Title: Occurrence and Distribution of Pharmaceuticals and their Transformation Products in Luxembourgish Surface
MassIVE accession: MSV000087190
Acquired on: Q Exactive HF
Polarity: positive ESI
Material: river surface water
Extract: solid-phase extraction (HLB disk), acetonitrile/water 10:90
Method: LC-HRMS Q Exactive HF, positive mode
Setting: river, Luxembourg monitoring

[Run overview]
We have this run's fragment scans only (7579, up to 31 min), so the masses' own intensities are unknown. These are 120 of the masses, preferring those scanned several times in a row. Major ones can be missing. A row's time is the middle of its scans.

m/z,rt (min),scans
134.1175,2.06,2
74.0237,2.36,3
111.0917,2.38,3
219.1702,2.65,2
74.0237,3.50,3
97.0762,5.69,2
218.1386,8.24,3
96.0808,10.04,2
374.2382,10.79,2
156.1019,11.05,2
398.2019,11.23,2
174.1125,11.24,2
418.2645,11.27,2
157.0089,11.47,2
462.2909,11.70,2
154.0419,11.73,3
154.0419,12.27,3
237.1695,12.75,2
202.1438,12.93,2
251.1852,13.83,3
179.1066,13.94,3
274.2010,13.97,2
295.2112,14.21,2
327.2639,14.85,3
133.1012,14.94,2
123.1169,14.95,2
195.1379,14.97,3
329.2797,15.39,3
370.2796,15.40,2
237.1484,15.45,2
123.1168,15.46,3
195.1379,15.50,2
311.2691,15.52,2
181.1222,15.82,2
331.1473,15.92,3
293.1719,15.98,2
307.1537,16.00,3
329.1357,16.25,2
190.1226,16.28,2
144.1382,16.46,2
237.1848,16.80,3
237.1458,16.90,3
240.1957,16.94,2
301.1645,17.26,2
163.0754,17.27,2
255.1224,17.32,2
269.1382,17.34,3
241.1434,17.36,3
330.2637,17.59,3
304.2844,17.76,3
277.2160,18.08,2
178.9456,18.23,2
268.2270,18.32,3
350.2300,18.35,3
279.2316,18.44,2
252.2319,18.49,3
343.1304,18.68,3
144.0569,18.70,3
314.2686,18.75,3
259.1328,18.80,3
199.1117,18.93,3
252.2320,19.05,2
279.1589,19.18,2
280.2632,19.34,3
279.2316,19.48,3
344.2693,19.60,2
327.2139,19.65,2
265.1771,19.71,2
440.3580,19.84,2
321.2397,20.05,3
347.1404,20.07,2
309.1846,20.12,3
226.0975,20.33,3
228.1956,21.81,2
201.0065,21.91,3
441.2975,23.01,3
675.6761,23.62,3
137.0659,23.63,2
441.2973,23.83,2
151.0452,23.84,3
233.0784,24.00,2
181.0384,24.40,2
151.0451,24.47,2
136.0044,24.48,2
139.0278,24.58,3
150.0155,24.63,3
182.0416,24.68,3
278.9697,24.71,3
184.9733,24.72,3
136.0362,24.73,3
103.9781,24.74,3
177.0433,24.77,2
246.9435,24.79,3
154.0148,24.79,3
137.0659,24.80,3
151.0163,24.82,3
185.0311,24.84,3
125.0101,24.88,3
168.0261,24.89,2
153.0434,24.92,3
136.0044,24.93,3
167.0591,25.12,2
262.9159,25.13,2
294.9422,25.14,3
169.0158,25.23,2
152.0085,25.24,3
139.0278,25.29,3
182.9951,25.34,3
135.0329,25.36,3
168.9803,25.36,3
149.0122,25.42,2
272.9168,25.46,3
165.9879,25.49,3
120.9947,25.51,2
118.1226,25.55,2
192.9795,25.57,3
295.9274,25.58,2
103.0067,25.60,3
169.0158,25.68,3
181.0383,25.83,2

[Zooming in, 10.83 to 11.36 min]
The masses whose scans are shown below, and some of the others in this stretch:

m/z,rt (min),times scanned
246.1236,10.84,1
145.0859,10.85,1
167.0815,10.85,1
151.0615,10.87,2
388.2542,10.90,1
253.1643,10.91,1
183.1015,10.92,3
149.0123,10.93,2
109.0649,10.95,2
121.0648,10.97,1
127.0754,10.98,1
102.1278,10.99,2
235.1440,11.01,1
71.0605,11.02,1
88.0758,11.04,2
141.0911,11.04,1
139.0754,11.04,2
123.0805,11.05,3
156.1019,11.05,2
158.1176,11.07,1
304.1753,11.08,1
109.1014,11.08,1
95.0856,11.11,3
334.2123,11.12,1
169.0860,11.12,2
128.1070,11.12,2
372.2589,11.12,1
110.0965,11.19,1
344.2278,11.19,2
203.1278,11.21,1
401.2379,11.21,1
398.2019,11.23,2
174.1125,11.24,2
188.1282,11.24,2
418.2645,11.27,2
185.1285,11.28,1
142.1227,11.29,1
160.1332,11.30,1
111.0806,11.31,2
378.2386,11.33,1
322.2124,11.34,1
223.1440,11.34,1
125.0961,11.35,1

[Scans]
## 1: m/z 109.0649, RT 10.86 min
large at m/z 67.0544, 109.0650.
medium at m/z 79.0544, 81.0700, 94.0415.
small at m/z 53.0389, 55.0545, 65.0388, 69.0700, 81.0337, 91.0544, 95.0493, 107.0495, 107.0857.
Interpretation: Ion formula C7H9O+; adduct and structure open.
Assigned peaks:
- 109.0650 = precursor
- 95.0493 = C6H7O+ (CH2 lost)
- 94.0415 = C6H6O+•
- 91.0544 = C7H7+ (H2O lost)
- 81.0700 = C6H9+ (CO lost)
- 81.0337 = C5H5O+ (C2H4 lost)
- 79.0544 = C6H7+ (CH2O lost)
- 67.0544 = C5H7+ (C2H2O lost)
- 65.0388 = C5H5+ (C2H4O lost)
- 55.0545 = C4H7+ (C3H2O lost)
- 53.0389 = C4H5+ (C3H4O lost)

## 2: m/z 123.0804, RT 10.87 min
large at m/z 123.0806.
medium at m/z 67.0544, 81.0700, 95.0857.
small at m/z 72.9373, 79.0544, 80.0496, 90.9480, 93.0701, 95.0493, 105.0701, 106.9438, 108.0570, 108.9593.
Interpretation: Ion formula C8H11O+; adduct and structure open.
Assigned peaks:
- 123.0806 = precursor
- 108.0570 = C7H8O+•
- 105.0701 = C8H9+ (H2O lost)
- 95.0857 = C7H11+ (CO lost)
- 95.0493 = C6H7O+ (C2H4 lost)
- 93.0701 = C7H9+ (CH2O lost)
- 81.0700 = C6H9+ (C2H2O lost)
- 79.0544 = C6H7+ (C2H4O lost)
- 67.0544 = C5H7+ (C3H4O lost)

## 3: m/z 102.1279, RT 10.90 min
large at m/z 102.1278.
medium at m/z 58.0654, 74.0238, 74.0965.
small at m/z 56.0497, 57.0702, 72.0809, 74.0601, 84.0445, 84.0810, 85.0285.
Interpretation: Ion C6H16N+, likely [M+H]+ of C6H15N; structure open. Class: Organonitrogen compounds.
Structure candidates for C6H15N [M+H]+, most likely first:
- Triethylamine, CCN(CC)CC 57%
- hexylamine, CCCCCCN 4%
- something else 39%
Assigned peaks:
- 102.1278 = precursor
- 74.0965 = C4H12N+ (C2H4 lost)
- 72.0809 = C4H10N+ (C2H6 lost)
- 58.0654 = C3H8N+ (C3H8 lost)
- 57.0702 = C4H9+ (C2H7N lost)

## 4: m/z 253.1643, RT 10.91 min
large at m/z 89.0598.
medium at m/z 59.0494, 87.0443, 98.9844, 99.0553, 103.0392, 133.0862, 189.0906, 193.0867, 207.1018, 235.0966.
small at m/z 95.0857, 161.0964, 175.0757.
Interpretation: Ion C11H25O6+, likely [M+H]+ of C11H24O6; structure open.
Structure candidates for C11H24O6 [M+H]+, most likely first:
- 2,5,8,11,14-Pentaoxahexadecan-16-ol, COCCOCCOCCOCCOCCO 6%
- OCCCOCCOCCOCCOCCO (in silico) 4%
- something else 90%
Assigned peaks:
- 133.0862 = C6H13O3+
- 103.0392 = C4H7O3+
- 95.0857 = C7H11+
- 89.0598 = C4H9O2+
- 87.0443 = C4H7O2+
- 59.0494 = C3H7O+

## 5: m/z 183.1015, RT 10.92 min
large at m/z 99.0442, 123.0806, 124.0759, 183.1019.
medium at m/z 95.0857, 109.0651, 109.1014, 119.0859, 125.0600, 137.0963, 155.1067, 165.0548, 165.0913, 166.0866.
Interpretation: Ion formula C10H15O3+; adduct and structure open.
Assigned peaks:
- 183.1019 = precursor
- 165.0913 = C10H13O2+ (H2O lost)
- 155.1067 = C9H15O2+ (CO lost)
- 137.0963 = C9H13O+ (CH2O2 lost)
- 125.0600 = C7H9O2+ (C3H6O lost)
- 123.0806 = C8H11O+ (C2H4O2 lost)
- 119.0859 = C9H11+ (CH2O2 + H2O lost)
- 109.1014 = C8H13+ (C2H2O3 lost)
- 109.0651 = C7H9O+ (C3H6O2 lost)
- 99.0442 = C5H7O2+ (C5H8O lost)
- 95.0857 = C7H11+ (C3H4O3 lost)

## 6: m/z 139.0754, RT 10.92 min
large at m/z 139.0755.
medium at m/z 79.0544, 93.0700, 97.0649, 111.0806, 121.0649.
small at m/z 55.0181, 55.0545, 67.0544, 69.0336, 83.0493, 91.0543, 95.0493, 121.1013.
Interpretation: Ion formula C8H11O2+; adduct and structure open.
Assigned peaks:
- 139.0755 = precursor
- 121.0649 = C8H9O+ (H2O lost)
- 111.0806 = C7H11O+ (CO lost)
- 97.0649 = C6H9O+ (C2H2O lost)
- 95.0493 = C6H7O+ (C2H4O lost)
- 93.0700 = C7H9+ (CH2O2 lost)
- 91.0543 = C7H7+ (CH4O2 lost)
- 83.0493 = C5H7O+ (C3H4O lost)
- 79.0544 = C6H7+ (C2H4O2 lost)
- 69.0336 = C4H5O+ (C4H6O lost)
- 67.0544 = C5H7+ (C3H4O2 lost)
- 55.0545 = C4H7+ (C4H4O2 lost)
- 55.0181 = C3H3O+ (C5H8O lost)

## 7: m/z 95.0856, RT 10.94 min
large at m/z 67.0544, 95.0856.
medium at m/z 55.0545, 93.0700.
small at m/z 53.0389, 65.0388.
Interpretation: Ion formula C7H11+; adduct and structure open.
Assigned peaks:
- 95.0856 = precursor
- 67.0544 = C5H7+ (C2H4 lost)
- 65.0388 = C5H5+ (C2H6 lost)
- 55.0545 = C4H7+ (C3H4 lost)
- 53.0389 = C4H5+ (C3H6 lost)

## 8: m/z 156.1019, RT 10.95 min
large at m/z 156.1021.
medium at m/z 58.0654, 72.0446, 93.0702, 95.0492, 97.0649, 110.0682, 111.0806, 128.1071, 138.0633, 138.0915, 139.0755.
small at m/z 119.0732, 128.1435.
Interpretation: Ion formula C8H14NO2+; adduct and structure open.
Structure candidates for C8H13NO2 [M+H]+, most likely first:
- Bemegride, CCC1(C)CC(=O)NC(=O)C1 11%
- something else 89%
Assigned peaks:
- 156.1021 = precursor
- 139.0755 = C8H11O2+ (NH3 lost)
- 138.0915 = C8H12NO+ (H2O lost)
- 128.1071 = C7H14NO+ (CO lost)
- 119.0732 = C8H9N+•
- 111.0806 = C7H11O+ (CH3NO lost)
- 97.0649 = C6H9O+ (C2H5NO lost)
- 95.0492 = C6H7O+ (C2H7NO lost)
- 93.0702 = C7H9+ (CH5NO2 lost)
- 72.0446 = C3H6NO+ (C5H8O lost)
- 58.0654 = C3H8N+ (C5H6O2 lost)

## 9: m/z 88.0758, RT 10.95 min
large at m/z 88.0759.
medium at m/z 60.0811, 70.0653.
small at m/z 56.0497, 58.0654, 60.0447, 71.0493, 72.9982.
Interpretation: Ion formula C4H10NO+; adduct and structure open.
Assigned peaks:
- 88.0759 = precursor
- 71.0493 = C4H7O+ (NH3 lost)
- 70.0653 = C4H8N+ (H2O lost)
- 60.0811 = C3H10N+ (CO lost)
- 60.0447 = C2H6NO+ (C2H4 lost)
- 58.0654 = C3H8N+ (CH2O lost)
- 56.0497 = C3H6N+ (CH4O lost)

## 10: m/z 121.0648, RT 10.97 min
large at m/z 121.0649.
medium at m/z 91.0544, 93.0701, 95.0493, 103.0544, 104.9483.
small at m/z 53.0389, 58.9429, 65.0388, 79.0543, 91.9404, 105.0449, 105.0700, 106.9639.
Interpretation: Ion formula C8H9O+; adduct and structure open.
Assigned peaks:
- 121.0649 = precursor
- 103.0544 = C8H7+ (H2O lost)
- 95.0493 = C6H7O+ (C2H2 lost)
- 93.0701 = C7H9+ (CO lost)
- 91.0544 = C7H7+ (CH2O lost)
- 79.0543 = C6H7+ (C2H2O lost)
- 65.0388 = C5H5+ (C3H4O lost)
- 53.0389 = C4H5+ (C4H4O lost)

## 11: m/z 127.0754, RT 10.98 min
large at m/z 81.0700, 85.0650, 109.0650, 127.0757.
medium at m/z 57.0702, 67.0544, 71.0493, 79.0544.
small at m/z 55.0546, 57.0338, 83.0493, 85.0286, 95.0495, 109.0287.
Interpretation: Ion formula C7H11O2+; adduct and structure open.
Assigned peaks:
- 127.0757 = precursor
- 109.0650 = C7H9O+ (H2O lost)
- 95.0495 = C6H7O+ (CH4O lost)
- 85.0650 = C5H9O+ (C2H2O lost)
- 85.0286 = C4H5O2+ (C3H6 lost)
- 83.0493 = C5H7O+ (C2H4O lost)
- 81.0700 = C6H9+ (CH2O2 lost)
- 79.0544 = C6H7+ (CH4O2 lost)
- 71.0493 = C4H7O+ (C3H4O lost)
- 67.0544 = C5H7+ (C2H4O2 lost)
- 57.0702 = C4H9+ (C3H2O2 lost)
- 57.0338 = C3H5O+ (C4H6O lost)
- 55.0546 = C4H7+ (C3H4O2 lost)

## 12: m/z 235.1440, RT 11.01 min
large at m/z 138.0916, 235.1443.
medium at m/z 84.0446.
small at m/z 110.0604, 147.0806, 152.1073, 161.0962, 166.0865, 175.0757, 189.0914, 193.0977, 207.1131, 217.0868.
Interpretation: Tentative composition C13H19N2O2+.
Assigned peaks:
- 235.1443 = precursor
- 207.1131 = C11H15N2O2+ (C2H4 lost)
- 189.0914 = C12H13O2+ (CH6N2 lost)
- 175.0757 = C11H11O2+ (C2H8N2 lost)
- 166.0865 = C9H12NO2+ (C4H7N lost)
- 152.1073 = C9H14NO+ (C4H5NO lost)
- 138.0916 = C8H12NO+ (C5H7NO lost)
- 110.0604 = C6H8NO+
- 84.0446 = C4H6NO+

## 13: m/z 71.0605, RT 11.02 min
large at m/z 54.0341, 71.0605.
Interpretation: Tentatively Aminopropionitrile, N#CCCN or a related isomer (C3H6N2, [M+H]+).
Structure candidates for C3H6N2 [M+H]+, most likely first:
- Aminopropionitrile, N#CCCN 47%
- something else 53%
Assigned peaks:
- 71.0605 = precursor
- 54.0341 = C3H4N+ (NH3 lost)

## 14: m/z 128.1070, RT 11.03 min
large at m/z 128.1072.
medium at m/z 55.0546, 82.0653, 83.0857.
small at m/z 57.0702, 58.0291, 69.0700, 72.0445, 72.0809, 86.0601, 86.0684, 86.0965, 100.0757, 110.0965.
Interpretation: Ion formula C7H14NO+; adduct and structure open.
Assigned peaks:
- 128.1072 = precursor
- 110.0965 = C7H12N+ (H2O lost)
- 100.0757 = C5H10NO+ (C2H4 lost)
- 86.0965 = C5H12N+ (C2H2O lost)
- 86.0601 = C4H8NO+ (C3H6 lost)
- 83.0857 = C6H11+ (CH3NO lost)
- 82.0653 = C5H8N+ (C2H6O lost)
- 72.0809 = C4H10N+ (C3H4O lost)
- 72.0445 = C3H6NO+ (C4H8 lost)
- 69.0700 = C5H9+ (C2H5NO lost)
- 58.0291 = C2H4NO+ (C5H10 lost)
- 57.0702 = C4H9+ (C3H5NO lost)
- 55.0546 = C4H7+ (C3H7NO lost)

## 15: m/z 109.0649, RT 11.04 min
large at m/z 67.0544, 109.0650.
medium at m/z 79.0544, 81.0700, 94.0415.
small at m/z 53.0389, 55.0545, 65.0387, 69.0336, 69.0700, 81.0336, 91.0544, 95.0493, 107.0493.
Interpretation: Ion formula C7H9O+; adduct and structure open.
Assigned peaks:
- 109.0650 = precursor
- 95.0493 = C6H7O+ (CH2 lost)
- 94.0415 = C6H6O+•
- 91.0544 = C7H7+ (H2O lost)
- 81.0700 = C6H9+ (CO lost)
- 81.0336 = C5H5O+ (C2H4 lost)
- 79.0544 = C6H7+ (CH2O lost)
- 69.0336 = C4H5O+ (C3H4 lost)
- 67.0544 = C5H7+ (C2H2O lost)
- 65.0387 = C5H5+ (C2H4O lost)
- 55.0545 = C4H7+ (C3H2O lost)
- 53.0389 = C4H5+ (C3H4O lost)

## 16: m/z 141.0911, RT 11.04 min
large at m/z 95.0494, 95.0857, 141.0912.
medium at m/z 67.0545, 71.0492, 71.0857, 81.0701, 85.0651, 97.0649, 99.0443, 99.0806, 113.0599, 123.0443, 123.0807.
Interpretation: Ion formula C8H13O2+; adduct and structure open.
Assigned peaks:
- 141.0912 = precursor
- 123.0807 = C8H11O+ (H2O lost)
- 113.0599 = C6H9O2+ (C2H4 lost)
- 99.0806 = C6H11O+ (C2H2O lost)
- 99.0443 = C5H7O2+ (C3H6 lost)
- 97.0649 = C6H9O+ (C2H4O lost)
- 95.0857 = C7H11+ (CH2O2 lost)
- 95.0494 = C6H7O+ (C2H6O lost)
- 85.0651 = C5H9O+ (C3H4O lost)
- 81.0701 = C6H9+ (C2H4O2 lost)
- 71.0857 = C5H11+ (C3H2O2 lost)
- 71.0492 = C4H7O+ (C4H6O lost)
- 67.0545 = C5H7+ (C3H6O2 lost)

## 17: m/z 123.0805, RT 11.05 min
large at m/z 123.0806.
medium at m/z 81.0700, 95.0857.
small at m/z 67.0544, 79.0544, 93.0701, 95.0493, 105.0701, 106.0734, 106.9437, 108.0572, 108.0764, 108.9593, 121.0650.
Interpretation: Ion formula C8H11O+; adduct and structure open.
Assigned peaks:
- 123.0806 = precursor
- 108.0572 = C7H8O+•
- 105.0701 = C8H9+ (H2O lost)
- 95.0857 = C7H11+ (CO lost)
- 95.0493 = C6H7O+ (C2H4 lost)
- 93.0701 = C7H9+ (CH2O lost)
- 81.0700 = C6H9+ (C2H2O lost)
- 79.0544 = C6H7+ (C2H4O lost)
- 67.0544 = C5H7+ (C3H4O lost)

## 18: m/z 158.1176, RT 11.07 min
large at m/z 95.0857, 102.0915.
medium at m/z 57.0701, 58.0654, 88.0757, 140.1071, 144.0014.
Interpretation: Ion C8H16NO2+, likely [M+H]+ of C8H15NO2; structure open.
Structure candidates for C8H15NO2 [M+H]+, most likely first:
- tranexamic acid, NCC1CCC(C(=O)O)CC1 19%
- something else 81%
Assigned peaks:
- 140.1071 = C8H14NO+ (H2O lost)
- 102.0915 = C5H12NO+ (C3H4O lost)
- 95.0857 = C7H11+ (CH5NO2 lost)
- 88.0757 = C4H10NO+ (C4H6O lost)
- 58.0654 = C3H8N+
- 57.0701 = C4H9+

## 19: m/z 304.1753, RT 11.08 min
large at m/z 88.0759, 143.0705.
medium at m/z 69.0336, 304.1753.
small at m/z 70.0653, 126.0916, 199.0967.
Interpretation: Ion C14H26NO6+, likely [M+H]+ of C14H25NO6; structure open.
Assigned peaks:
- 304.1753 = precursor
- 199.0967 = C10H15O4+
- 143.0705 = C7H11O3+
- 88.0759 = C4H10NO+
- 70.0653 = C4H8N+
- 69.0336 = C4H5O+

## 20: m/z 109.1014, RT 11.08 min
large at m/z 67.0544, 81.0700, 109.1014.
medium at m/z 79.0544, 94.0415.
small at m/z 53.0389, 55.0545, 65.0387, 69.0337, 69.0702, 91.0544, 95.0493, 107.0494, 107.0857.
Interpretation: Ion formula C8H13+; adduct and structure open.
Assigned peaks:
- 109.1014 = precursor
- 81.0700 = C6H9+ (C2H4 lost)
- 79.0544 = C6H7+ (C2H6 lost)
- 67.0544 = C5H7+ (C3H6 lost)
- 65.0387 = C5H5+ (C3H8 lost)
- 55.0545 = C4H7+ (C4H6 lost)
- 53.0389 = C4H5+ (C4H8 lost)

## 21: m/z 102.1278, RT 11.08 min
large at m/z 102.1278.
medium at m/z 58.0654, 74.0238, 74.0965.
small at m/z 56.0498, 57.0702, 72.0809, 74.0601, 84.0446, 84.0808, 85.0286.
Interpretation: Ion C6H16N+, likely [M+H]+ of C6H15N; structure open.
Structure candidates for C6H15N [M+H]+, most likely first:
- Triethylamine, CCN(CC)CC 57%
- hexylamine, CCCCCCN 4%
- something else 39%
Assigned peaks:
- 102.1278 = precursor
- 74.0965 = C4H12N+ (C2H4 lost)
- 72.0809 = C4H10N+ (C2H6 lost)
- 58.0654 = C3H8N+ (C3H8 lost)
- 57.0702 = C4H9+ (C2H7N lost)

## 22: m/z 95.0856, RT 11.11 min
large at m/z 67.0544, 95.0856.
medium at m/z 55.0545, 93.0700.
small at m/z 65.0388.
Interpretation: Ion formula C7H11+; adduct and structure open.
Assigned peaks:
- 95.0856 = precursor
- 67.0544 = C5H7+ (C2H4 lost)
- 65.0388 = C5H5+ (C2H6 lost)
- 55.0545 = C4H7+ (C3H4 lost)

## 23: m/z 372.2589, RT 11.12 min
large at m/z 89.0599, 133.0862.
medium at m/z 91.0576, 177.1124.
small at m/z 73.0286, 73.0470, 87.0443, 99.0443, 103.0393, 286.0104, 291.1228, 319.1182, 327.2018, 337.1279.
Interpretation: Ion C16H38NO8+, likely [M+NH4]+ of C16H34O8; structure open. Class: Organooxygen compounds.
Structure candidates for C16H34O8 [M+NH4]+, most likely first:
- CCOCCOCCOCCOCCOCCOCCOCCO 19%
- CC(C)(C)OOCCOCCOCCOCCOCCOCCO (in silico) 9%
- something else 72%
Assigned peaks:
- 327.2018 = C14H31O8+ (C2H7N lost)
- 177.1124 = C8H17O4+
- 133.0862 = C6H13O3+
- 103.0393 = C4H7O3+
- 99.0443 = C5H7O2+
- 89.0599 = C4H9O2+
- 87.0443 = C4H7O2+
- 73.0286 = C3H5O2+

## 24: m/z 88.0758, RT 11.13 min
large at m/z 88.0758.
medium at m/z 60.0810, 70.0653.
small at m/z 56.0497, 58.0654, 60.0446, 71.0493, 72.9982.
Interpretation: Ion formula C4H10NO+; adduct and structure open.
Assigned peaks:
- 88.0758 = precursor
- 71.0493 = C4H7O+ (NH3 lost)
- 70.0653 = C4H8N+ (H2O lost)
- 60.0810 = C3H10N+ (CO lost)
- 60.0446 = C2H6NO+ (C2H4 lost)
- 58.0654 = C3H8N+ (CH2O lost)
- 56.0497 = C3H6N+ (CH4O lost)

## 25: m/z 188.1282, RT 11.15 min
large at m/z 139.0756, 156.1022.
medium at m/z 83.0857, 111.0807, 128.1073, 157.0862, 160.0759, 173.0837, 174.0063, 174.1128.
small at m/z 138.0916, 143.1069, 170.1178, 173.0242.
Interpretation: Ion C9H18NO3+, likely [M+H]+ of C9H17NO3; structure open.
Structure candidates for C9H17NO3 [M+H]+, most likely first:
- methyl 8-amino-8-oxooctanoate, COC(=O)CCCCCCC(N)=O 35%
- 9-amino-9-oxononanoic acid, NC(=O)CCCCCCCC(=O)O 4%
- something else 61%
Assigned peaks:
- 174.1128 = C8H16NO3+ (CH2 lost)
- 170.1178 = C9H16NO2+ (H2O lost)
- 157.0862 = C8H13O3+ (CH5N lost)
- 156.1022 = C8H14NO2+ (CH4O lost)
- 143.1069 = C8H15O2+ (CH3NO lost)
- 139.0756 = C8H11O2+
- 138.0916 = C8H12NO+
- 128.1073 = C7H14NO+ (C2H4O2 lost)
- 111.0807 = C7H11O+ (C2H7NO2 lost)
- 83.0857 = C6H11+

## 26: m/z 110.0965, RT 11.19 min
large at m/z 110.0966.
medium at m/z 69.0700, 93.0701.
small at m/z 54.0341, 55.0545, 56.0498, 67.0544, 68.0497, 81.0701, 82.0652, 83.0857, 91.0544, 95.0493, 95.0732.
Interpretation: Ion formula C7H12N+; adduct and structure open. Class: Organonitrogen compounds.
Assigned peaks:
- 110.0966 = precursor
- 93.0701 = C7H9+ (NH3 lost)
- 83.0857 = C6H11+ (HCN lost)
- 82.0652 = C5H8N+ (C2H4 lost)
- 81.0701 = C6H9+ (CH3N lost)
- 69.0700 = C5H9+ (C2H3N lost)
- 68.0497 = C4H6N+ (C3H6 lost)
- 67.0544 = C5H7+ (C2H5N lost)
- 56.0498 = C3H6N+ (C4H6 lost)
- 55.0545 = C4H7+ (C3H5N lost)
- 54.0341 = C3H4N+ (C4H8 lost)

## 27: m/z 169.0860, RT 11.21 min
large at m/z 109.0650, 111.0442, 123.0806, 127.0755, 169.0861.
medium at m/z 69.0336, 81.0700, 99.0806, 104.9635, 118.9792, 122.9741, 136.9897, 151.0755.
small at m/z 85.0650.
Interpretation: Ion formula C9H13O3+; adduct and structure open.
Structure candidates for C9H12O3 [M+H]+, most likely first:
- 3-methyl-2-(3-oxobutyl)-2H-furan-5-one, CC(=O)CCC1OC(=O)C=C1C 18%
- Epoxyoxophorone, CC1(C)CC(=O)C2OC2(C)C1=O 4%
- 2-(3-oxobutyl)cyclopentane-1,3-dione, CC(=O)CCC1C(=O)CCC1=O 3%
- CC(=O)CCC1=C(C)COC1=O (in silico) 3%
- something else 72%
Assigned peaks:
- 169.0861 = precursor
- 151.0755 = C9H11O2+ (H2O lost)
- 127.0755 = C7H11O2+ (C2H2O lost)
- 123.0806 = C8H11O+ (CH2O2 lost)
- 111.0442 = C6H7O2+ (C3H6O lost)
- 109.0650 = C7H9O+ (C2H4O2 lost)
- 99.0806 = C6H11O+ (C3H2O2 lost)
- 85.0650 = C5H9O+ (C4H4O2 lost)
- 81.0700 = C6H9+ (C3H4O3 lost)
- 69.0336 = C4H5O+

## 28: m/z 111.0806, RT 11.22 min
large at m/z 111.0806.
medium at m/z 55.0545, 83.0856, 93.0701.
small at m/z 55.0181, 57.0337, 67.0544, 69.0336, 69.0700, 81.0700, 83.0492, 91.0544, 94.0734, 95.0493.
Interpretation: Ion formula C7H11O+; adduct and structure open.
Assigned peaks:
- 111.0806 = precursor
- 95.0493 = C6H7O+ (CH4 lost)
- 93.0701 = C7H9+ (H2O lost)
- 83.0856 = C6H11+ (CO lost)
- 83.0492 = C5H7O+ (C2H4 lost)
- 81.0700 = C6H9+ (CH2O lost)
- 69.0700 = C5H9+ (C2H2O lost)
- 69.0336 = C4H5O+ (C3H6 lost)
- 67.0544 = C5H7+ (C2H4O lost)
- 57.0337 = C3H5O+ (C4H6 lost)
- 55.0545 = C4H7+ (C3H4O lost)
- 55.0181 = C3H3O+ (C4H8 lost)

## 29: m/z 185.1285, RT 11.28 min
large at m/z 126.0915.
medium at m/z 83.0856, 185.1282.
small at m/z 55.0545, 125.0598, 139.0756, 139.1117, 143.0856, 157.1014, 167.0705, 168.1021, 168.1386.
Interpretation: Ion C9H17N2O2+, likely [M+H]+ of C9H16N2O2; structure open.
Assigned peaks:
- 185.1282 = precursor
- 168.1021 = C9H14NO2+ (NH3 lost)
- 126.0915 = C7H12NO+ (C2H5NO lost)
- 83.0856 = C6H11+
- 55.0545 = C4H7+

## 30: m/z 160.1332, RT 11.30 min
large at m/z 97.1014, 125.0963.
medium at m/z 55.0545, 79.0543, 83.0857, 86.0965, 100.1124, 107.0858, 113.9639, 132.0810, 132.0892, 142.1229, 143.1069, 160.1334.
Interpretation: Ion formula C8H18NO2+; adduct and structure open.
Assigned peaks:
- 160.1334 = precursor
- 143.1069 = C8H15O2+ (NH3 lost)
- 142.1229 = C8H16NO+ (H2O lost)
- 125.0963 = C8H13O+ (H2O + NH3 lost)
- 107.0858 = C8H11+ (2 H2O + NH3 lost)
- 100.1124 = C6H14N+ (C2H4O2 lost)
- 97.1014 = C7H13+ (CH5NO2 lost)
- 86.0965 = C5H12N+ (C3H6O2 lost)
- 83.0857 = C6H11+ (C2H7NO2 lost)
- 79.0543 = C6H7+
- 55.0545 = C4H7+

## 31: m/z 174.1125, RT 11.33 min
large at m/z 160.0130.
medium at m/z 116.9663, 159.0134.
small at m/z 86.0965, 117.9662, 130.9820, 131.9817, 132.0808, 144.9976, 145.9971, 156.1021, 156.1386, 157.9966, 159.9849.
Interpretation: Tentative composition C8H16NO3+. This ion alone may not settle the call. Some main peaks are unassigned, so the spectrum may be mixed.

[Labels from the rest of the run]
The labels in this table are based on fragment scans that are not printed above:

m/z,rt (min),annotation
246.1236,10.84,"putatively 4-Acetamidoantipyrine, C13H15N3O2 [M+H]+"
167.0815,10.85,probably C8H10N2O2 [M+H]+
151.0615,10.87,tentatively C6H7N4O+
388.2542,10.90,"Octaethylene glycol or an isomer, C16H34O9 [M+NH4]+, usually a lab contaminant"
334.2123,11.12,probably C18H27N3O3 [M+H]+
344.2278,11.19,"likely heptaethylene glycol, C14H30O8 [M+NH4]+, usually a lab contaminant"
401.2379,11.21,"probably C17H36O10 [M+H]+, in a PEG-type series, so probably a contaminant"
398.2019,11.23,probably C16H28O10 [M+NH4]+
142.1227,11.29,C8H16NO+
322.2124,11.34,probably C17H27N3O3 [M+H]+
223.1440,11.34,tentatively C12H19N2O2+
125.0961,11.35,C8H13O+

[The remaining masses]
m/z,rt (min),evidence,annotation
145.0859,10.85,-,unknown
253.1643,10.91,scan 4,probably C11H24O6 [M+H]+
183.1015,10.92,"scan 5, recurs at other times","C10H15O3+ (perhaps background, or a peak's tail)"
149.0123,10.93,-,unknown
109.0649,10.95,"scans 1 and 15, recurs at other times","C7H9O+ (perhaps background, or a peak's tail)"
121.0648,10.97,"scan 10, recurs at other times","C8H9O+ (perhaps background, or a peak's tail)"
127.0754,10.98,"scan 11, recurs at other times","C7H11O2+ (perhaps background, or a peak's tail)"
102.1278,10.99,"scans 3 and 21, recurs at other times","probably C6H15N [M+H]+ (perhaps background, or a peak's tail)"
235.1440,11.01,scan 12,tentatively C13H19N2O2+
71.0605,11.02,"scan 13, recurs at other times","tentatively Aminopropionitrile or an isomer, C3H6N2 [M+H]+ (perhaps background, or a peak's tail)"
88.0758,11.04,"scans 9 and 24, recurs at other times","C4H10NO+ (perhaps background, or a peak's tail)"
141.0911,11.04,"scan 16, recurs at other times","C8H13O2+ (perhaps background, or a peak's tail)"
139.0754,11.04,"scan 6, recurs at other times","C8H11O2+ (perhaps background, or a peak's tail)"
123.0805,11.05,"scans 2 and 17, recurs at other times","C8H11O+ (perhaps background, or a peak's tail)"
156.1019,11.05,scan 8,C8H14NO2+
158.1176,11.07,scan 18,probably C8H15NO2 [M+H]+
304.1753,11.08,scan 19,probably C14H25NO6 [M+H]+
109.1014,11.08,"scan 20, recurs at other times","C8H13+ (perhaps background, or a peak's tail)"
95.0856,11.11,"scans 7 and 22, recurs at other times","C7H11+ (perhaps background, or a peak's tail)"
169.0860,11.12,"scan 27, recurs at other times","C9H13O3+ (perhaps background, or a peak's tail)"
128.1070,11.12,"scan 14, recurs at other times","C7H14NO+ (perhaps background, or a peak's tail)"
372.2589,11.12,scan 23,probably C16H34O8 [M+NH4]+
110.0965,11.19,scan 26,C7H12N+
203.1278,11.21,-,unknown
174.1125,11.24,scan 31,tentatively C8H16NO3+ (the spectrum may be mixed)
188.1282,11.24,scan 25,probably C9H17NO3 [M+H]+
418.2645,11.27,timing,"probably [M+NH4]+ of the molecule that gives 401.2379 (C17H36O10), in a PEG-type series, so probably a contaminant"
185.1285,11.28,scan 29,probably C9H16N2O2 [M+H]+
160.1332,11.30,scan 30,C8H18NO2+
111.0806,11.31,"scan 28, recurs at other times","C7H11O+ (perhaps background, or a peak's tail)"
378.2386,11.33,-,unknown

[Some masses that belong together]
- At 11.21 min, 2 masses probably come from one molecule, C17H36O10, in a PEG-type series, so probably a contaminant: 401.2379 [M+H]+ and 418.2645 [M+NH4]+.